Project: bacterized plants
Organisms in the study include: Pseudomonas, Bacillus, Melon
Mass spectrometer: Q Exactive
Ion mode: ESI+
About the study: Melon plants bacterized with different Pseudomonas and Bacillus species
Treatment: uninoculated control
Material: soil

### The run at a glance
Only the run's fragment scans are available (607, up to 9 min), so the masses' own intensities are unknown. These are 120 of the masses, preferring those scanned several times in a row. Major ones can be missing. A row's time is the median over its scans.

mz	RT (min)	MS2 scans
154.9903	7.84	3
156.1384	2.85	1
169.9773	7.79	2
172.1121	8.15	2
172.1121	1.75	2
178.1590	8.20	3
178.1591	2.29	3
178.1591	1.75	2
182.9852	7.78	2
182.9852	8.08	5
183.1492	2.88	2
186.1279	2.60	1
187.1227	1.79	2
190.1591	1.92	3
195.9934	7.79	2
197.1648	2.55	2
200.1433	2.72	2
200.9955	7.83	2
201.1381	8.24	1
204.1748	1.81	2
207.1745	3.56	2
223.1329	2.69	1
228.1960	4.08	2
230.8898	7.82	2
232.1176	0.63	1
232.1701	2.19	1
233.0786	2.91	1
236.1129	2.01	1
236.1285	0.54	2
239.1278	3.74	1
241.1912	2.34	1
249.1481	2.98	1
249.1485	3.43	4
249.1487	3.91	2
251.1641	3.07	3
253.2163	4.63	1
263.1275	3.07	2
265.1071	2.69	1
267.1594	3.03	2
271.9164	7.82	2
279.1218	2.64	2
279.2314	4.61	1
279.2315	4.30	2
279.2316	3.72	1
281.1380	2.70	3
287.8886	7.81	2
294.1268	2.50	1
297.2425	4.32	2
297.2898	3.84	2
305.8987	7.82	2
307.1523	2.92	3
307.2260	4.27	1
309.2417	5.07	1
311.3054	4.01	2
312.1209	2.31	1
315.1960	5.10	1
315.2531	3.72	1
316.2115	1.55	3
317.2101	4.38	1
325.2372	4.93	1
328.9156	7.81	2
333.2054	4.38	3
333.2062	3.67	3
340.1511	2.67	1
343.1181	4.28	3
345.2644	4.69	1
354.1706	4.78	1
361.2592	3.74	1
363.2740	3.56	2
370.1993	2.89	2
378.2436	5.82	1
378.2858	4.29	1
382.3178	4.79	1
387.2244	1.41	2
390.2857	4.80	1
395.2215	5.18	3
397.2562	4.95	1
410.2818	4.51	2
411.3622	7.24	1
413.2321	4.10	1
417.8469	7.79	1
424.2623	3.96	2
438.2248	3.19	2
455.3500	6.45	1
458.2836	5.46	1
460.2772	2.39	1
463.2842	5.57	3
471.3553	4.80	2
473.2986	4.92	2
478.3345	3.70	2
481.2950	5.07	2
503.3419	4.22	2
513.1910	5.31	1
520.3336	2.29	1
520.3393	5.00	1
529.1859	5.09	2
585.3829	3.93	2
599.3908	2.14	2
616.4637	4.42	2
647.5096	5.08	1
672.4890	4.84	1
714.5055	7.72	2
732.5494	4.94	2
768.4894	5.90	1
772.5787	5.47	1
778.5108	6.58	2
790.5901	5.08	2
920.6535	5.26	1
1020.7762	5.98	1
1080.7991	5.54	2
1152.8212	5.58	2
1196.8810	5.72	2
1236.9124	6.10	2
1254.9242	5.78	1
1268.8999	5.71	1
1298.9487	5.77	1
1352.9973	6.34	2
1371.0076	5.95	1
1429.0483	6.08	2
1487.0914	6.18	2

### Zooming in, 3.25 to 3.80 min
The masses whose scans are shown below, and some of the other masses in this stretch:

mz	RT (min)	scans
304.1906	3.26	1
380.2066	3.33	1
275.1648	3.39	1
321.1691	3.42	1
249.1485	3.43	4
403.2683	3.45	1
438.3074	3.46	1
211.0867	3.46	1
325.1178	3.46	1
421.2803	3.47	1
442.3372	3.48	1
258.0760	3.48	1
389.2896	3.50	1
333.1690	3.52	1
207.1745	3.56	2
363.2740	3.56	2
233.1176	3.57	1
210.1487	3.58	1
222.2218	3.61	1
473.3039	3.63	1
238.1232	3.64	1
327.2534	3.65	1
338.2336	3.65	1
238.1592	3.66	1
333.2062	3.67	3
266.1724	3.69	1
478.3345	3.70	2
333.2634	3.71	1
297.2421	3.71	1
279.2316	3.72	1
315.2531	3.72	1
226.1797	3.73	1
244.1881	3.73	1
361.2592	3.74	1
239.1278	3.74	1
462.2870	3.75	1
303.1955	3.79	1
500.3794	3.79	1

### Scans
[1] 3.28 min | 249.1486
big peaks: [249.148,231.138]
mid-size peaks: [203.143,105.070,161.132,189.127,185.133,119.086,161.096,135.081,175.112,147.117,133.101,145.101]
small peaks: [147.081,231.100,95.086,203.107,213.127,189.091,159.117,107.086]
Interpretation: C15H21O3+; most likely C15H20O3 as [M+H]+. No structure assigned. Estimated probability 0.92. Class: Prenol lipids.
Annotated peaks: 95.086 C7H11+ | 105.070 C8H9+ | 107.086 C8H11+ | 119.086 C9H11+ | 133.101 C10H13+ | 135.081 C9H11O+ | 145.101 C11H13+ | 147.081 C10H11O+ | 147.117 C11H15+ | 159.117 C12H15+ (C3H6O3 lost) | 161.096 C11H13O+ (C4H8O2 lost) | 161.132 C12H17+ (C3H4O3 lost) | 175.112 C12H15O+ (C3H6O2 lost) | 185.133 C14H17+ (CH2O2 + H2O lost) | 189.091 C12H13O2+ (C3H8O lost) | 189.127 C13H17O+ (C2H4O2 lost) | 203.107 C13H15O2+ (C2H6O lost) | 203.143 C14H19O+ (CH2O2 lost) | 213.127 C15H17O+ (2 H2O lost) | 231.138 C15H19O2+ (H2O lost) | 249.148 C15H21O3+ (precursor)

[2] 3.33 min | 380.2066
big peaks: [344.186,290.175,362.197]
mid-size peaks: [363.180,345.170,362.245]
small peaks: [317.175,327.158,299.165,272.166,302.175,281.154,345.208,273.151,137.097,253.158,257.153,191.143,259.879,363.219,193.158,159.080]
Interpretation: Composition C20H30NO6+; not identified further. Estimated probability 0.97.
Annotated peaks: 137.097 C9H13O+ | 159.080 C11H11O+ | 191.143 C13H19O+ | 193.158 C13H21O+ | 253.158 C18H21O+ | 257.153 C17H21O2+ | 272.166 C17H22NO2+ | 281.154 C19H21O2+ | 290.175 C17H24NO3+ (C3H6O3 lost) | 299.165 C19H23O3+ | 302.175 C18H24NO3+ (C2H6O3 lost) | 317.175 C19H25O4+ (CH5NO2 lost) | 327.158 C20H23O4+ (2 H2O + NH3 lost) | 344.186 C20H26NO4+ (2 H2O lost) | 345.170 C20H25O5+ (H2O + NH3 lost) | 362.197 C20H28NO5+ (H2O lost) | 363.180 C20H27O6+ (NH3 lost)

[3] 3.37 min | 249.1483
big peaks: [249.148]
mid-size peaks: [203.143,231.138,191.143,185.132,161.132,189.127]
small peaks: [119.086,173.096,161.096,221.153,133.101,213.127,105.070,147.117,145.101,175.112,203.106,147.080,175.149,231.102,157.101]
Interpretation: C15H21O3+; most likely C15H20O3 as [M+H]+. No structure assigned. Estimated probability 0.80. Class: Prenol lipids.
Annotated peaks: 105.070 C8H9+ | 119.086 C9H11+ | 133.101 C10H13+ | 145.101 C11H13+ | 147.080 C10H11O+ | 147.117 C11H15+ | 157.101 C12H13+ (C3H8O3 lost) | 161.096 C11H13O+ (C4H8O2 lost) | 161.132 C12H17+ (C3H4O3 lost) | 173.096 C12H13O+ (C3H8O2 lost) | 175.112 C12H15O+ (C3H6O2 lost) | 175.149 C13H19+ (C2H2O3 lost) | 185.132 C14H17+ (CH2O2 + H2O lost) | 189.127 C13H17O+ (C2H4O2 lost) | 191.143 C13H19O+ (C2H2O2 lost) | 203.106 C13H15O2+ (C2H6O lost) | 203.143 C14H19O+ (CH2O2 lost) | 213.127 C15H17O+ (2 H2O lost) | 221.153 C14H21O2+ (CO lost) | 231.138 C15H19O2+ (H2O lost) | 249.148 C15H21O3+ (precursor)

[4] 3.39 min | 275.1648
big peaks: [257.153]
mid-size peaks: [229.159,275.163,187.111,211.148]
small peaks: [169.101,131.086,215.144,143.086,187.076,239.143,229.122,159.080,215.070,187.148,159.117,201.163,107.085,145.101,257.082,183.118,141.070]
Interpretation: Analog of Terrecyclic Acid (C=C1C(=O)CC2C3CCC(C(=O)O)C12CC3(C)C); mass difference +26.0157, +C2H2. That gives C17H22O3 ([M+H]+). Treat the relationship as a lead only.
Annotated peaks: 107.085 C8H11+ | 131.086 C10H11+ | 143.086 C11H11+ | 145.101 C11H13+ | 159.080 C11H11O+ | 159.117 C12H15+ | 169.101 C13H13+ | 183.118 C14H15+ (C3H8O3 lost) | 187.111 C13H15O+ (C4H8O2 lost) | 187.148 C14H19+ (C3H4O3 lost) | 201.163 C15H21+ (C2H2O3 lost) | 211.148 C16H19+ (CH2O2 + H2O lost) | 215.144 C15H19O+ (C2H4O2 lost) | 229.159 C16H21O+ (CH2O2 lost) | 239.143 C17H19O+ (2 H2O lost) | 257.153 C17H21O2+ (H2O lost) | 275.163 C17H23O3+ (precursor)

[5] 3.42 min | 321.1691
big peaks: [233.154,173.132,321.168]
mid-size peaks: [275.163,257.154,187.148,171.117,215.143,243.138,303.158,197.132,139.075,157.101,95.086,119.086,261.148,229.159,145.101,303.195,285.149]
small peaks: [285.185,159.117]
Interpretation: Composition C18H25O5+; not identified further. Estimated probability 1.00.
Annotated peaks: 95.086 C7H11+ | 119.086 C9H11+ | 139.075 C8H11O2+ | 145.101 C11H13+ | 157.101 C12H13+ | 159.117 C12H15+ | 171.117 C13H15+ | 173.132 C13H17+ | 187.148 C14H19+ | 197.132 C15H17+ | 215.143 C15H19O+ | 229.159 C16H21O+ (C2H4O4 lost) | 233.154 C15H21O2+ (C3H4O3 lost) | 243.138 C16H19O2+ (C2H6O3 lost) | 257.154 C17H21O2+ (CH2O2 + H2O lost) | 261.148 C16H21O3+ (C2H4O2 lost) | 275.163 C17H23O3+ (CH2O2 lost) | 285.149 C18H21O3+ (2 H2O lost) | 303.158 C18H23O4+ (H2O lost) | 321.168 C18H25O5+ (precursor)

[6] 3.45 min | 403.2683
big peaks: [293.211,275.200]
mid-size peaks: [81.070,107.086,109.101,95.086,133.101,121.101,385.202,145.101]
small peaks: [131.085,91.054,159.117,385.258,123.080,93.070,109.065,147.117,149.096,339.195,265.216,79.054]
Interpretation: Composition C21H39O7+; not identified further. This ion alone may not settle the call. Estimated probability 0.92.
Annotated peaks: 79.054 C6H7+ | 81.070 C6H9+ | 91.054 C7H7+ | 93.070 C7H9+ | 95.086 C7H11+ | 107.086 C8H11+ | 109.065 C7H9O+ | 109.101 C8H13+ | 121.101 C9H13+ | 123.080 C8H11O+ | 131.085 C10H11+ | 133.101 C10H13+ | 145.101 C11H13+ | 147.117 C11H15+ | 149.096 C10H13O+ | 159.117 C12H15+ | 265.216 C17H29O2+ | 275.200 C18H27O2+ | 293.211 C18H29O3+ | 385.258 C21H37O6+ (H2O lost)

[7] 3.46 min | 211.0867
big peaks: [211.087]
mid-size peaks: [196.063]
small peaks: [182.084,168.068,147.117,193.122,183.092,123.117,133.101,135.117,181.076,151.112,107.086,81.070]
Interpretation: C13H11N2O+; most likely C13H10N2O as [M+H]+. No structure assigned. Estimated probability 0.98. Class: Diazanaphthalenes.
Annotated peaks: 168.068 C11H8N2+• | 182.084 C12H10N2+• | 183.092 C12H11N2+ (CO lost) | 196.063 C12H8N2O+• | 211.087 C13H11N2O+ (precursor)
Possible structures for C13H10N2O [M+H]+ (probability): 1-Methoxyphenazine, COc1cccc2nc3ccccc3nc12, p=0.46 | Pyocyanin, C[n+]1c2ccccc2nc2c([O-])cccc21, p=0.08 | none of these, p=0.46

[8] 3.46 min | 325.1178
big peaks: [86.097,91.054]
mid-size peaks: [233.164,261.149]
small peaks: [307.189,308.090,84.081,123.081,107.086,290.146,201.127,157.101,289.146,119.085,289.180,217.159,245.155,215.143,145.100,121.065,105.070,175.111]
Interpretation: Neutral losses: NH3 to 308.090. Small ions: 157.101 C12H13+, 145.100 C11H13+, 123.081 C8H11O+, 119.085 C9H11+, 107.086 C8H11+, 105.070 C8H9+, 91.054 C7H7+, 86.097 C5H12N+, 84.081 C5H10N+. Often a marker: 91.054 (benzyl or tropylium), 86.097 (leucine or isoleucine immonium); isomers are possible. No formula scored well. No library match.

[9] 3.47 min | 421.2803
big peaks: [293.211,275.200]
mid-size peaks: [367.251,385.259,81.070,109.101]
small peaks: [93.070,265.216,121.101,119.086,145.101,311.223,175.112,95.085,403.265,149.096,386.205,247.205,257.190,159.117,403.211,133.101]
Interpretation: Tentatively the lipid MG 18:1;O4 (C21H40O8, [M+H]+). Estimated probability 0.69.
Annotated peaks: 81.070 C6H9+ | 93.070 C7H9+ | 95.085 C7H11+ | 109.101 C8H13+ | 119.086 C9H11+ | 121.101 C9H13+ | 133.101 C10H13+ | 145.101 C11H13+ | 149.096 C10H13O+ | 159.117 C12H15+ | 175.112 C12H15O+ | 257.190 C18H25O+ | 275.200 C18H27O2+ | 293.211 C18H29O3+ | 311.223 C18H31O4+ | 385.259 C21H37O6+ (2 H2O lost)

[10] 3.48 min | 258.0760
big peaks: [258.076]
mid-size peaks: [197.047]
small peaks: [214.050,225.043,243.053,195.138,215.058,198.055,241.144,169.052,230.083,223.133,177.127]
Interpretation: C14H12NO4+; most likely C14H11NO4 as [M+H]+. No structure assigned. Estimated probability 0.98.
Annotated peaks: 197.047 C12H7NO2+• | 198.055 C12H8NO2+ (C2H4O2 lost) | 214.050 C12H8NO3+ (C2H4O lost) | 215.058 C12H9NO3+• | 225.043 C13H7NO3+• | 243.053 C13H9NO4+• | 258.076 C14H12NO4+ (precursor)
Possible structures for C14H11NO4 [M+H]+ (probability): COc1ccc2c(c1OC)C(=O)c1c[nH]cc1C2=O (in silico), p=0.14 | COc1ccc2c(c1OC)C(=CC#N)C=C(O)C2=O, p=0.12 | none of these, p=0.74

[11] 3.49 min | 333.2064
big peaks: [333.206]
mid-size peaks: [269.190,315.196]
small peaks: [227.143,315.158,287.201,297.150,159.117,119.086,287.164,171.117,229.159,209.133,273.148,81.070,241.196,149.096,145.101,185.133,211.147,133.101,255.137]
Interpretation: Composition C20H29O4+; not identified further. Estimated probability 1.00.
Annotated peaks: 81.070 C6H9+ | 119.086 C9H11+ | 133.101 C10H13+ | 145.101 C11H13+ | 149.096 C10H13O+ | 159.117 C12H15+ | 171.117 C13H15+ | 185.133 C14H17+ | 211.147 C16H19+ | 227.143 C16H19O+ | 229.159 C16H21O+ | 241.196 C18H25+ (C2H4O4 lost) | 255.137 C17H19O2+ | 269.190 C19H25O+ (CH2O2 + H2O lost) | 273.148 C17H21O3+ (C3H8O lost) | 287.164 C18H23O3+ (C2H6O lost) | 287.201 C19H27O2+ (CH2O2 lost) | 315.196 C20H27O3+ (H2O lost) | 333.206 C20H29O4+ (precursor)

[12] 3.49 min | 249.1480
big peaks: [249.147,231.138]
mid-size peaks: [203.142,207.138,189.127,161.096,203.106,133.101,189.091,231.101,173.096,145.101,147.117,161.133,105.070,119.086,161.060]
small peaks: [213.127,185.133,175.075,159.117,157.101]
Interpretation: C15H21O3+; most likely C15H20O3 as [M+H]+. No structure assigned. Estimated probability 0.79. Class: Prenol lipids.
Annotated peaks: 105.070 C8H9+ | 119.086 C9H11+ | 133.101 C10H13+ | 145.101 C11H13+ | 147.117 C11H15+ | 157.101 C12H13+ (C3H8O3 lost) | 159.117 C12H15+ (C3H6O3 lost) | 161.060 C10H9O2+ (C5H12O lost) | 161.096 C11H13O+ (C4H8O2 lost) | 161.133 C12H17+ (C3H4O3 lost) | 173.096 C12H13O+ (C3H8O2 lost) | 175.075 C11H11O2+ (C4H10O lost) | 185.133 C14H17+ (CH2O2 + H2O lost) | 189.091 C12H13O2+ (C3H8O lost) | 189.127 C13H17O+ (C2H4O2 lost) | 203.106 C13H15O2+ (C2H6O lost) | 203.142 C14H19O+ (CH2O2 lost) | 207.138 C13H19O2+ (C2H2O lost) | 213.127 C15H17O+ (2 H2O lost) | 231.138 C15H19O2+ (H2O lost) | 249.147 C15H21O3+ (precursor)

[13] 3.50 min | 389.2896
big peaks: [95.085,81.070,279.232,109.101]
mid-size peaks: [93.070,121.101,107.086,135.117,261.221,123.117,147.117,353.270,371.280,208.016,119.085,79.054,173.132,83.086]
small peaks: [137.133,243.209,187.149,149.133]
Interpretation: C21H41O6+; most likely C21H40O6 as [M+H]+. No structure assigned. Estimated probability 0.96. Class: Fatty Acyls.
Annotated peaks: 79.054 C6H7+ | 81.070 C6H9+ | 83.086 C6H11+ | 93.070 C7H9+ | 95.085 C7H11+ | 107.086 C8H11+ | 109.101 C8H13+ | 119.085 C9H11+ | 121.101 C9H13+ | 123.117 C9H15+ | 135.117 C10H15+ | 137.133 C10H17+ | 147.117 C11H15+ | 149.133 C11H17+ | 173.132 C13H17+ | 187.149 C14H19+ | 261.221 C18H29O+ | 279.232 C18H31O2+ | 353.270 C21H37O4+ (2 H2O lost) | 371.280 C21H39O5+ (H2O lost)

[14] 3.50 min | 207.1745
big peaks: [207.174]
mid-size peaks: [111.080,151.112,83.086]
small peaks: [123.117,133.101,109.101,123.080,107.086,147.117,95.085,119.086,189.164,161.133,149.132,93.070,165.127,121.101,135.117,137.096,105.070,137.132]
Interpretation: Composition C14H23O+; not identified further. Estimated probability 1.00.
Annotated peaks: 83.086 C6H11+ | 93.070 C7H9+ | 95.085 C7H11+ | 105.070 C8H9+ | 107.086 C8H11+ | 109.101 C8H13+ (C6H10O lost) | 111.080 C7H11O+ (C7H12 lost) | 119.086 C9H11+ (C5H12O lost) | 121.101 C9H13+ (C5H10O lost) | 123.080 C8H11O+ (C6H12 lost) | 123.117 C9H15+ (C5H8O lost) | 133.101 C10H13+ (C4H10O lost) | 135.117 C10H15+ (C4H8O lost) | 137.096 C9H13O+ (C5H10 lost) | 137.132 C10H17+ (C4H6O lost) | 147.117 C11H15+ (C3H8O lost) | 149.132 C11H17+ (C3H6O lost) | 151.112 C10H15O+ (C4H8 lost) | 161.133 C12H17+ (C2H6O lost) | 165.127 C11H17O+ (C3H6 lost) | 189.164 C14H21+ (H2O lost) | 207.174 C14H23O+ (precursor)
Possible structures for C14H22O [M+H]+ (probability): CC(=O)C(C)=CC1C(C)=CCCC1(C)C, p=0.08 | alpha-Irone, CC(=O)C=CC1C(C)=CCC(C)C1(C)C, p=0.05 | none of these, p=0.87

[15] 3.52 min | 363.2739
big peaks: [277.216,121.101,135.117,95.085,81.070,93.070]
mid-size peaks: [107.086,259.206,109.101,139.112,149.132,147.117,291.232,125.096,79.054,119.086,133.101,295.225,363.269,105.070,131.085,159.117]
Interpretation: C19H39O6+; most likely C19H38O6 as [M+H]+. No structure assigned. Estimated probability 0.94. Class: Fatty Acyls.
Annotated peaks: 79.054 C6H7+ | 81.070 C6H9+ | 93.070 C7H9+ | 95.085 C7H11+ | 105.070 C8H9+ | 107.086 C8H11+ | 109.101 C8H13+ | 119.086 C9H11+ | 121.101 C9H13+ | 125.096 C8H13O+ | 131.085 C10H11+ | 133.101 C10H13+ | 135.117 C10H15+ | 139.112 C9H15O+ | 147.117 C11H15+ | 149.132 C11H17+ | 159.117 C12H15+ | 259.206 C18H27O+ | 277.216 C18H29O2+ | 291.232 C19H31O2+ | 295.225 C18H31O3+

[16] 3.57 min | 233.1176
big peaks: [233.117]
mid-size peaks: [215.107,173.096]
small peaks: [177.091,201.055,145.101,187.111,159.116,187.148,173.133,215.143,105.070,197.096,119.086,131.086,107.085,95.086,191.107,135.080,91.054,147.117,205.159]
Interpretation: Composition C14H17O3+; not identified further. Estimated probability 1.00.
Annotated peaks: 91.054 C7H7+ | 95.086 C7H11+ | 105.070 C8H9+ | 107.085 C8H11+ | 119.086 C9H11+ | 131.086 C10H11+ | 135.080 C9H11O+ (C5H6O2 lost) | 145.101 C11H13+ (C3H4O3 lost) | 147.117 C11H15+ (C3H2O3 lost) | 159.116 C12H15+ (C2H2O3 lost) | 173.096 C12H13O+ (C2H4O2 lost) | 177.091 C11H13O2+ (C3H4O lost) | 187.111 C13H15O+ (CH2O2 lost) | 191.107 C12H15O2+ (C2H2O lost) | 197.096 C14H13O+ (2 H2O lost) | 215.107 C14H15O2+ (H2O lost) | 233.117 C14H17O3+ (precursor)

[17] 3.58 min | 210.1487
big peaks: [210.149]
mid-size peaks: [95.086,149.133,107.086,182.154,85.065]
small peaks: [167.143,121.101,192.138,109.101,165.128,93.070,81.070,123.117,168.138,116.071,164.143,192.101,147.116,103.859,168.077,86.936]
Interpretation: Composition C12H20NO2+; not identified further. Estimated probability 0.99.
Annotated peaks: 81.070 C6H9+ | 85.065 C5H9O+ | 93.070 C7H9+ | 95.086 C7H11+ | 107.086 C8H11+ | 109.101 C8H13+ | 116.071 C5H10NO2+ (C7H10 lost) | 121.101 C9H13+ (C3H7NO2 lost) | 123.117 C9H15+ (C3H5NO2 lost) | 149.133 C11H17+ (CH3NO2 lost) | 164.143 C11H18N+ (CH2O2 lost) | 165.128 C11H17O+ (CH3NO lost) | 167.143 C11H19O+ (HNCO lost) | 168.138 C10H18NO+ (C2H2O lost) | 182.154 C11H20NO+ (CO lost) | 192.138 C12H18NO+ (H2O lost) | 210.149 C12H20NO2+ (precursor)

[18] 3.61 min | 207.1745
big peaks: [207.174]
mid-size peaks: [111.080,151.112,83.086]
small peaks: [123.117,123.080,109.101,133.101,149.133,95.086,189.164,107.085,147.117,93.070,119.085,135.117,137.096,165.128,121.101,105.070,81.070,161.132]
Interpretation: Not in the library, but it fragments like Nootkatone (C=C(C)C1CCC2=CC(=O)CC(C)C2(C)C1) offset by -12.0000 = -C. Ion C14H23O+, neutral C14H22O. Treat the relationship as a lead only.
Annotated peaks: 81.070 C6H9+ | 83.086 C6H11+ | 93.070 C7H9+ | 95.086 C7H11+ | 105.070 C8H9+ | 107.085 C8H11+ | 109.101 C8H13+ (C6H10O lost) | 111.080 C7H11O+ (C7H12 lost) | 119.085 C9H11+ (C5H12O lost) | 121.101 C9H13+ (C5H10O lost) | 123.080 C8H11O+ (C6H12 lost) | 123.117 C9H15+ (C5H8O lost) | 133.101 C10H13+ (C4H10O lost) | 135.117 C10H15+ (C4H8O lost) | 137.096 C9H13O+ (C5H10 lost) | 147.117 C11H15+ (C3H8O lost) | 149.133 C11H17+ (C3H6O lost) | 151.112 C10H15O+ (C4H8 lost) | 161.132 C12H17+ (C2H6O lost) | 165.128 C11H17O+ (C3H6 lost) | 189.164 C14H21+ (H2O lost) | 207.174 C14H23O+ (precursor)

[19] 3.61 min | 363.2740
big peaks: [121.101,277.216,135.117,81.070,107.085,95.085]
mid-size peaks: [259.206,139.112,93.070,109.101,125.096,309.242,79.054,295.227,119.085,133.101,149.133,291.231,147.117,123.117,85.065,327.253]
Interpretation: C19H39O6+; most likely C19H38O6 as [M+H]+. No structure assigned. Estimated probability 0.95. Class: Fatty Acyls.
Annotated peaks: 79.054 C6H7+ | 81.070 C6H9+ | 85.065 C5H9O+ | 93.070 C7H9+ | 95.085 C7H11+ | 107.085 C8H11+ | 109.101 C8H13+ | 119.085 C9H11+ | 121.101 C9H13+ | 123.117 C9H15+ | 125.096 C8H13O+ | 133.101 C10H13+ | 135.117 C10H15+ | 139.112 C9H15O+ | 147.117 C11H15+ | 149.133 C11H17+ | 259.206 C18H27O+ | 277.216 C18H29O2+ | 291.231 C19H31O2+ | 295.227 C18H31O3+ | 309.242 C19H33O3+ (3 H2O lost) | 327.253 C19H35O4+ (2 H2O lost)

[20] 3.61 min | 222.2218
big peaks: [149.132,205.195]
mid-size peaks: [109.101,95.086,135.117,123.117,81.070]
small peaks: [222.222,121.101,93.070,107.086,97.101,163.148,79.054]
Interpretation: Composition C15H28N+; not identified further. Estimated probability 1.00.
Annotated peaks: 81.070 C6H9+ | 93.070 C7H9+ | 95.086 C7H11+ | 107.086 C8H11+ | 109.101 C8H13+ | 121.101 C9H13+ | 123.117 C9H15+ (C6H13N lost) | 135.117 C10H15+ (C5H13N lost) | 149.132 C11H17+ (C4H11N lost) | 205.195 C15H25+ (NH3 lost) | 222.222 C15H28N+ (precursor)

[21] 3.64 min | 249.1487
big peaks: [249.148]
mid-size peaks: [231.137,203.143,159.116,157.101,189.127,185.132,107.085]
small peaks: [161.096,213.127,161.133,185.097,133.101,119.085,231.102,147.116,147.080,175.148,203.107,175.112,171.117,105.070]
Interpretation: Composition C15H21O3+; not identified further. Estimated probability 1.00. Class: Prenol lipids.
Annotated peaks: 105.070 C8H9+ | 107.085 C8H11+ | 119.085 C9H11+ | 133.101 C10H13+ | 147.080 C10H11O+ | 157.101 C12H13+ (C3H8O3 lost) | 159.116 C12H15+ (C3H6O3 lost) | 161.096 C11H13O+ (C4H8O2 lost) | 161.133 C12H17+ (C3H4O3 lost) | 171.117 C13H15+ (C2H6O3 lost) | 175.112 C12H15O+ (C3H6O2 lost) | 175.148 C13H19+ (C2H2O3 lost) | 185.097 C13H13O+ | 185.132 C14H17+ (CH2O2 + H2O lost) | 189.127 C13H17O+ (C2H4O2 lost) | 203.107 C13H15O2+ (C2H6O lost) | 203.143 C14H19O+ (CH2O2 lost) | 213.127 C15H17O+ (2 H2O lost) | 231.137 C15H19O2+ (H2O lost) | 249.148 C15H21O3+ (precursor)

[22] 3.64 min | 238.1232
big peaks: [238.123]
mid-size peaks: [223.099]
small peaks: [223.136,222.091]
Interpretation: Composition C16H16NO+; not identified further. Estimated probability 0.99.
Annotated peaks: 222.091 C15H12NO+ (CH4 lost) | 223.099 C15H13NO+• | 238.123 C16H16NO+ (precursor)

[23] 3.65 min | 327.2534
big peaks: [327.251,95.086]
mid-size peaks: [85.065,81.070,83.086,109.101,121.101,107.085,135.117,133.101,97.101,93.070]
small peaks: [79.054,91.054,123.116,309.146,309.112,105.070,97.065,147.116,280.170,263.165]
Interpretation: Appears at about the same time as scan 15, and together they fit one molecule, C19H38O6, as [M+H]+ there and [M+H-2H2O]+ here. So this ion is probably C19H35O4+.
Annotated peaks: 79.054 C6H7+ | 81.070 C6H9+ | 83.086 C6H11+ | 85.065 C5H9O+ | 91.054 C7H7+ | 93.070 C7H9+ | 95.086 C7H11+ | 97.065 C6H9O+ | 97.101 C7H13+ | 105.070 C8H9+ | 107.085 C8H11+ | 109.101 C8H13+ | 121.101 C9H13+ | 123.116 C9H15+ | 133.101 C10H13+ | 135.117 C10H15+ | 147.116 C11H15+ | 327.251 C19H35O4+ (precursor)

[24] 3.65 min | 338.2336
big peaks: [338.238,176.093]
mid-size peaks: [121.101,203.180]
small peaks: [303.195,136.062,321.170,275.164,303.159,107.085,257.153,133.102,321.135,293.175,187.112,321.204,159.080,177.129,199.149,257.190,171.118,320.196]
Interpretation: Small ions: 133.102 C10H13+, 121.101 C9H13+, 107.085 C8H11+. No formula scored well. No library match.

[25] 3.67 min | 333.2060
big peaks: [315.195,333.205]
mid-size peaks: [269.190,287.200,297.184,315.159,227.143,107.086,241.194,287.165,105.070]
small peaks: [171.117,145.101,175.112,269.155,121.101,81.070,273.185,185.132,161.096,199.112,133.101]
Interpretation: C20H29O4+; most likely C20H28O4 as [M+H]+. No structure assigned. Estimated probability 0.82.
Annotated peaks: 81.070 C6H9+ | 105.070 C8H9+ | 107.086 C8H11+ | 121.101 C9H13+ | 133.101 C10H13+ | 145.101 C11H13+ | 161.096 C11H13O+ | 171.117 C13H15+ | 175.112 C12H15O+ | 185.132 C14H17+ | 199.112 C14H15O+ | 227.143 C16H19O+ | 241.194 C18H25+ (C2H4O4 lost) | 269.155 C18H21O2+ | 269.190 C19H25O+ (CH2O2 + H2O lost) | 273.185 C18H25O2+ (C2H4O2 lost) | 287.165 C18H23O3+ (C2H6O lost) | 287.200 C19H27O2+ (CH2O2 lost) | 297.184 C20H25O2+ (2 H2O lost) | 315.195 C20H27O3+ (H2O lost) | 333.205 C20H29O4+ (precursor)

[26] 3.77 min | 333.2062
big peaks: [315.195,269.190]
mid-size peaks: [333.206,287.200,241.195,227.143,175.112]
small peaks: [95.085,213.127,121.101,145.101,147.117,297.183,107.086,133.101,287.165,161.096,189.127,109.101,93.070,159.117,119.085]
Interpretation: C20H29O4+; most likely C20H28O4 as [M+H]+. No structure assigned. Estimated probability 0.91.
Annotated peaks: 93.070 C7H9+ | 95.085 C7H11+ | 107.086 C8H11+ | 109.101 C8H13+ | 119.085 C9H11+ | 121.101 C9H13+ | 133.101 C10H13+ | 145.101 C11H13+ | 147.117 C11H15+ | 159.117 C12H15+ | 161.096 C11H13O+ | 175.112 C12H15O+ | 189.127 C13H17O+ | 213.127 C15H17O+ | 227.143 C16H19O+ | 241.195 C18H25+ (C2H4O4 lost) | 269.190 C19H25O+ (CH2O2 + H2O lost) | 287.165 C18H23O3+ (C2H6O lost) | 287.200 C19H27O2+ (CH2O2 lost) | 297.183 C20H25O2+ (2 H2O lost) | 315.195 C20H27O3+ (H2O lost) | 333.206 C20H29O4+ (precursor)

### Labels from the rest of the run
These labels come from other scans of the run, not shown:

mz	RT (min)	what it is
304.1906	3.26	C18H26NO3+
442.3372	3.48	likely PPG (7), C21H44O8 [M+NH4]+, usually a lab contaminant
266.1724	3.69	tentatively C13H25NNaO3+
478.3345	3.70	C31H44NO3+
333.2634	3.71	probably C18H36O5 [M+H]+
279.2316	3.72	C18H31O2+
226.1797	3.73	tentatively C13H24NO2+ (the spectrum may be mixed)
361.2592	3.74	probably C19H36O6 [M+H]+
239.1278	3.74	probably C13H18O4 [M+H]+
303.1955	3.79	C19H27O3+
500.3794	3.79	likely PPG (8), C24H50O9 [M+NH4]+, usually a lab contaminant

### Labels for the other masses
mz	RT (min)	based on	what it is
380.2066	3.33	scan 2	C20H30NO6+
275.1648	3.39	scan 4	probably C17H22O3 [M+H]+
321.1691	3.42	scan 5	C18H25O5+
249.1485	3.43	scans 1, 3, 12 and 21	probably C15H20O3 [M+H]+
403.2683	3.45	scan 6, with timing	probably [M+H-H2O]+ of the molecule that gives 421.2803 (tentatively MG 18:1;O4)
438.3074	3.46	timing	probably [M+NH4]+ of the molecule that gives 421.2803 (tentatively MG 18:1;O4)
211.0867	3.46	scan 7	probably C13H10N2O [M+H]+
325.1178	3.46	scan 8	unknown
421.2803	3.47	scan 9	tentatively MG 18:1;O4, C21H40O8 [M+H]+
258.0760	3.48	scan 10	probably C14H11NO4 [M+H]+
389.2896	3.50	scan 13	probably C21H40O6 [M+H]+
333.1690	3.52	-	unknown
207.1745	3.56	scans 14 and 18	C14H23O+
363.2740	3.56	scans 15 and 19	probably C19H38O6 [M+H]+
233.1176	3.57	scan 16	C14H17O3+
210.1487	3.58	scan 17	C12H20NO2+
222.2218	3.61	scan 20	C15H28N+
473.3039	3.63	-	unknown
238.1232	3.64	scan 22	C16H16NO+
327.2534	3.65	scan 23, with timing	probably [M+H-2H2O]+ of the molecule that gives 363.2740 (C19H38O6)
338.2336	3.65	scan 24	unknown
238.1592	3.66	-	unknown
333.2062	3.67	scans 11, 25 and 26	probably C20H28O4 [M+H]+
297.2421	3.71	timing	probably [M+H-2H2O]+ of the molecule that gives 333.2634 (C18H36O5)
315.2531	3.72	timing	probably [M+H-H2O]+ of the molecule that gives 333.2634 (C18H36O5)
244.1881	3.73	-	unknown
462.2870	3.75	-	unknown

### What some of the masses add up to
- At 3.47 min, 3 masses probably come from one molecule, tentatively MG 18:1;O4 (C21H40O8): 421.2803 [M+H]+, 438.3074 [M+NH4]+ and 403.2683 [M+H-H2O]+.
- At 3.56 min, 2 masses probably come from one molecule, C19H38O6: 363.2740 [M+H]+ and 327.2534 [M+H-2H2O]+.
- At 3.71 min, 3 masses probably come from one molecule, C18H36O5: 333.2634 [M+H]+, 315.2531 [M+H-H2O]+ and 297.2421 [M+H-2H2O]+.